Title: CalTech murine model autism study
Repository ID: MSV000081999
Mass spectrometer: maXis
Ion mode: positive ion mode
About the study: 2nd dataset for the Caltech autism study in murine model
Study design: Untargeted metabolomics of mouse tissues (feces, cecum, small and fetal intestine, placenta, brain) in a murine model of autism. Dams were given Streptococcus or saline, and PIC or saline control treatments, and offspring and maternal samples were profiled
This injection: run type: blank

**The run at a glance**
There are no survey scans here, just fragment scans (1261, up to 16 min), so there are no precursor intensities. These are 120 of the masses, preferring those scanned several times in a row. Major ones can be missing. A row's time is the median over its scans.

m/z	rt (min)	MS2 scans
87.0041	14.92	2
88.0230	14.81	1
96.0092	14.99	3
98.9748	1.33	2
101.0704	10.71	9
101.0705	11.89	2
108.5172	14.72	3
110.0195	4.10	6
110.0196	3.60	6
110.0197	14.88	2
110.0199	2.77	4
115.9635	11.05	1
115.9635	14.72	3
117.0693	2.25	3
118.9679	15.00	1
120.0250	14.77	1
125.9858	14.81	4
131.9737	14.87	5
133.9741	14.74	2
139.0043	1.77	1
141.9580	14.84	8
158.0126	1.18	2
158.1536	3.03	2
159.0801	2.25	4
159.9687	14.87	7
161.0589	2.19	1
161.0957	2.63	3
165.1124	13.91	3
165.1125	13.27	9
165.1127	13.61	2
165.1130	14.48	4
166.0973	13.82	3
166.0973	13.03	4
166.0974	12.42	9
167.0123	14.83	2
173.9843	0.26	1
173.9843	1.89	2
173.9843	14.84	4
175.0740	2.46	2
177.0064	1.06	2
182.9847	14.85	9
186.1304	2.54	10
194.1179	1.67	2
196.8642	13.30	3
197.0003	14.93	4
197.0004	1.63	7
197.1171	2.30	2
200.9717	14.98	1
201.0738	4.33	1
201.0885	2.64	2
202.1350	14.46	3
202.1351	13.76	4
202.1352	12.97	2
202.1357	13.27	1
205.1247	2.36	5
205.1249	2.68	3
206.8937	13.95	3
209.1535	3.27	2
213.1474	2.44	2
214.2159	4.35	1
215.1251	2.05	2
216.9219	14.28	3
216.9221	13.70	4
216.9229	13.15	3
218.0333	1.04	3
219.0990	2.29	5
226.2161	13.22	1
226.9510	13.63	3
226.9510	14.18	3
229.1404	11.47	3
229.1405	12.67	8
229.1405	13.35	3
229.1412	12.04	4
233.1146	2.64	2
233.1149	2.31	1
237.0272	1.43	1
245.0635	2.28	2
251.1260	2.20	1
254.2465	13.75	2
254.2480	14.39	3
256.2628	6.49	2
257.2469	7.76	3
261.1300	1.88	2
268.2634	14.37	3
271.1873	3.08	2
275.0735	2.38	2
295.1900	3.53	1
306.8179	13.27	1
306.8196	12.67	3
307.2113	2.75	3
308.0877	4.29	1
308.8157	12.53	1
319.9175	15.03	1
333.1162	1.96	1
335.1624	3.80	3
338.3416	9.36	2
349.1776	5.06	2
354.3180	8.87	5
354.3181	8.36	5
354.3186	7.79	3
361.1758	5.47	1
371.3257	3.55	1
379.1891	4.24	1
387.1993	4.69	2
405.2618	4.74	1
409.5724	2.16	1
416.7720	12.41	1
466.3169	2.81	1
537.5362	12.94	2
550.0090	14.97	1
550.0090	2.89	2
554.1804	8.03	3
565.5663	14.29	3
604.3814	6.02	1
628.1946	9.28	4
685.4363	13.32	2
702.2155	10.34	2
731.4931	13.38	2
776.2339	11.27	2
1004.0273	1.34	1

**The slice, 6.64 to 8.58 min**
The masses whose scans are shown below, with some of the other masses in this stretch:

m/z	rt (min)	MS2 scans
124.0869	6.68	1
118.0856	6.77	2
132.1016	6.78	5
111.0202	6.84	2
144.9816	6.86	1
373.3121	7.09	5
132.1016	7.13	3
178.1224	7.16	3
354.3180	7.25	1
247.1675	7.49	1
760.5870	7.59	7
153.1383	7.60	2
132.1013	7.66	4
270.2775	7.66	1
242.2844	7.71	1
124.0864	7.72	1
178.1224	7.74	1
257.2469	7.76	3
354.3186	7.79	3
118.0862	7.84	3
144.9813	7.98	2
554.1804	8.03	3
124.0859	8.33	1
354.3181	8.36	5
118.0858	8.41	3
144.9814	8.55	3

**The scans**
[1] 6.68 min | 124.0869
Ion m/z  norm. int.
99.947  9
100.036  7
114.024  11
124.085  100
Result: Ion formula probably C6H10N3+.

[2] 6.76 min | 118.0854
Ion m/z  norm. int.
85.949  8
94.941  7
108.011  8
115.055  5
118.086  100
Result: Ion formula probably C5H12NO2+. A better scan would help confirm this.

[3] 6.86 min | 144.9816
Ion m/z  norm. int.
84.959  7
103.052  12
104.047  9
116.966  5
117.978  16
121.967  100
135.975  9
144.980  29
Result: Likely inorganic or metal-containing ion. A better scan would help confirm this.

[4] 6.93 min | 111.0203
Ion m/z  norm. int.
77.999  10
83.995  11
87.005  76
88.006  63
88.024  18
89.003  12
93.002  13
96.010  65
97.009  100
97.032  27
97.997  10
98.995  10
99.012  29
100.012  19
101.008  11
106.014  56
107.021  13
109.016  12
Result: Ion formula probably C2H8O3P+. A better scan would help confirm this. Some main peaks are unassigned, so the spectrum may be mixed.

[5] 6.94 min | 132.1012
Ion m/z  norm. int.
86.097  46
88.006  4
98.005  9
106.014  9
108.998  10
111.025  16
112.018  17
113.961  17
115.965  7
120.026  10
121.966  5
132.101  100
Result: [M+H]+ of C6H13NO2; a weak lead is Leucine, CC(C)CC(N)C(=O)O or something close to it.

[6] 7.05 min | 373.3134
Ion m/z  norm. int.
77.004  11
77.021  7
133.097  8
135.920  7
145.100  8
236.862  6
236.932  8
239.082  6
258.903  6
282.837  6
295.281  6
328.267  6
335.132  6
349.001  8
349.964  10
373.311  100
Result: Ion formula probably C21H42NO4+. What was isolated is the M+1 isotope of that ion.

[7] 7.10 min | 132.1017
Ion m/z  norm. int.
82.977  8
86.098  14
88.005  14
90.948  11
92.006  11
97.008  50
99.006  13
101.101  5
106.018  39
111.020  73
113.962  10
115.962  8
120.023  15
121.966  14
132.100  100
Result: The ion is C6H14NO2+. A better scan would help confirm this. Some main peaks are unassigned, so the spectrum may be mixed.

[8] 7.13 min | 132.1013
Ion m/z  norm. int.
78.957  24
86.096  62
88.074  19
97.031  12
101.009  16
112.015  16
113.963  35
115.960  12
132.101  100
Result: Likely formula C6H13NO2 ([M+H]+, ion C6H14NO2+).

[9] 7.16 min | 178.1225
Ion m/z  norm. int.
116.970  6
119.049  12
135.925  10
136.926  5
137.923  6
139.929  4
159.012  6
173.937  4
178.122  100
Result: Ion formula probably C11H16NO+.

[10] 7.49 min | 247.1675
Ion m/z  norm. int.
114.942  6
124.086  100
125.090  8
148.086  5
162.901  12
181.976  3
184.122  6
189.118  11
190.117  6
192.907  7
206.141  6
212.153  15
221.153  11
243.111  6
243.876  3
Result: Ion formula probably C12H19N6+. This spectrum alone may not be enough to confirm it.
Fragment ions:
  206.141: C10H16N5+ (loss of C2H3N)
  148.086: C8H10N3+ (loss of C4H9N3)
  124.086: C6H10N3+

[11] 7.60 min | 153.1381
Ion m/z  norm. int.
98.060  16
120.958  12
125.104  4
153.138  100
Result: Ion formula probably C9H17N2+.

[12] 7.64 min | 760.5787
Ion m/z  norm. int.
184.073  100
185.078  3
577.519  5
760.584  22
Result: Probably PC 34:1, C42H82NO8P, as [M+H]+.
Fragment ions:
  760.584: precursor
  577.519: C37H69O4+
  184.073: C5H15NO4P+

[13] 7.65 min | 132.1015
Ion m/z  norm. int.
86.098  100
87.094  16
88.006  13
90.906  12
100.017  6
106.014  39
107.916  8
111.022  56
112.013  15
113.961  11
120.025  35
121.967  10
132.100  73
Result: The ion is C6H14NO2+. Some main peaks are unassigned, so the spectrum may be mixed.

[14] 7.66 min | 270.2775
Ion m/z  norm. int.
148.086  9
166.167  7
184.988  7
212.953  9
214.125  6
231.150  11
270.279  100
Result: Ion formula probably C17H36NO+. A better scan would help confirm this.

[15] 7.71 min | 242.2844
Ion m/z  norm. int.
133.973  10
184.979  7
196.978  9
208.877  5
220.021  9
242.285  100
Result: Ion formula probably C16H36N+.

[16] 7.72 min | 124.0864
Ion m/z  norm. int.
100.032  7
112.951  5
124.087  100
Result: Ion formula probably C6H10N3+. A better scan would help confirm this.

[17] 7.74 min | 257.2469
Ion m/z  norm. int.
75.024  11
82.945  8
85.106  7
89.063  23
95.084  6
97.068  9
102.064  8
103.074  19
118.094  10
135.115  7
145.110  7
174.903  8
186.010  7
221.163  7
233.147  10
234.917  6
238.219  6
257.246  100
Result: Likely formula C16H32O2 ([M+H]+, ion C16H33O2+).

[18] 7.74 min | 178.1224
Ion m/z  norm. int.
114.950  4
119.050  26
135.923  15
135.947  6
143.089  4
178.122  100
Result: The ion is C11H16NO+.

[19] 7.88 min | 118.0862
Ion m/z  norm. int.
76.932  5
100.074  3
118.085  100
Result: Ion formula probably C5H12NO2+. A better scan would help confirm this.

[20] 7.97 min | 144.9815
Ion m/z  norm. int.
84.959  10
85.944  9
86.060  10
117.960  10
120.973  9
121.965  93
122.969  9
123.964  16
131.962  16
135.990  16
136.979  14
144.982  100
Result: Likely inorganic or metal-containing ion.

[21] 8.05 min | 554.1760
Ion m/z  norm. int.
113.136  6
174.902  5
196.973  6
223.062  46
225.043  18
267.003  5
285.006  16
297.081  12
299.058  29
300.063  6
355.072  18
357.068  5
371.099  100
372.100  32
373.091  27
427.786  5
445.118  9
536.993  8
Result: Likely siloxane background ion.

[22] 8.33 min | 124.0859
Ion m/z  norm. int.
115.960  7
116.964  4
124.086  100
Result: The ion is C6H10N3+. A better scan would help confirm this.

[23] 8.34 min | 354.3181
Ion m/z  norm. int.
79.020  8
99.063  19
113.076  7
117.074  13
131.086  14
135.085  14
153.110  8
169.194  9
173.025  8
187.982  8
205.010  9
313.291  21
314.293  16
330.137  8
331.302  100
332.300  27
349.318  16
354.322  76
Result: No confident formula. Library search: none.

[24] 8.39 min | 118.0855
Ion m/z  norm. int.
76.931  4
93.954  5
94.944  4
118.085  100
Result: Ion formula probably C5H12NO2+.

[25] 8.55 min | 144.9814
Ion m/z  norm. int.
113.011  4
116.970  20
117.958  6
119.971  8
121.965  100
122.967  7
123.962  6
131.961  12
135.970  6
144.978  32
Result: Likely inorganic or metal-containing ion.

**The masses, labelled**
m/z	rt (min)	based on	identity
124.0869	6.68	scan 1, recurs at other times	tentatively C6H10N3+ (perhaps background, or a peak's tail)
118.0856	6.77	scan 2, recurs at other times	tentatively C5H12NO2+ (perhaps background, or a peak's tail)
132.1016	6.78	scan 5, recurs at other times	tentatively Leucine or an isomer, C6H13NO2 [M+H]+ (perhaps background, or a peak's tail)
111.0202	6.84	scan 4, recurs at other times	tentatively C2H8O3P+ (the spectrum may be mixed) (perhaps background, or a peak's tail)
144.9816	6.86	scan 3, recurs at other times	probably an inorganic or metal-containing ion (perhaps background, or a peak's tail)
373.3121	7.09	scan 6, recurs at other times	perhaps an isotope peak of C21H42NO4+ (perhaps background, or a peak's tail)
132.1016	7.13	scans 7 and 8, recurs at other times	probably C6H13NO2 [M+H]+ (perhaps background, or a peak's tail)
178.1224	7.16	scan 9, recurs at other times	tentatively C11H16NO+ (perhaps background, or a peak's tail)
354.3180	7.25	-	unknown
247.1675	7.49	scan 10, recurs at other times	tentatively C12H19N6+ (perhaps background, or a peak's tail)
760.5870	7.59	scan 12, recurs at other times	likely PC 34:1, C42H82NO8P [M+H]+ (perhaps background, or a peak's tail)
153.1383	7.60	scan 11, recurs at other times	tentatively C9H17N2+ (perhaps background, or a peak's tail)
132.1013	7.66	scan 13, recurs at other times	probably C6H14NO2+ (the spectrum may be mixed) (perhaps background, or a peak's tail)
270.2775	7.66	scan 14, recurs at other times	tentatively C17H36NO+ (perhaps background, or a peak's tail)
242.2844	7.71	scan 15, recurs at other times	tentatively C16H36N+ (perhaps background, or a peak's tail)
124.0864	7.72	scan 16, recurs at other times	tentatively C6H10N3+ (perhaps background, or a peak's tail)
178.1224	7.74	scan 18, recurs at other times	probably C11H16NO+ (perhaps background, or a peak's tail)
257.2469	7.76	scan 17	probably C16H32O2 [M+H]+
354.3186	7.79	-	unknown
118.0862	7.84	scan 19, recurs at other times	tentatively C5H12NO2+ (perhaps background, or a peak's tail)
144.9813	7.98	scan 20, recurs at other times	probably an inorganic or metal-containing ion (perhaps background, or a peak's tail)
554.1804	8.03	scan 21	probably a siloxane background ion
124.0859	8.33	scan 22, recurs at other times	probably C6H10N3+ (perhaps background, or a peak's tail)
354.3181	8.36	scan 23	unknown
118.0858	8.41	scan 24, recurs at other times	tentatively C5H12NO2+ (perhaps background, or a peak's tail)
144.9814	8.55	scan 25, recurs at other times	probably an inorganic or metal-containing ion (perhaps background, or a peak's tail)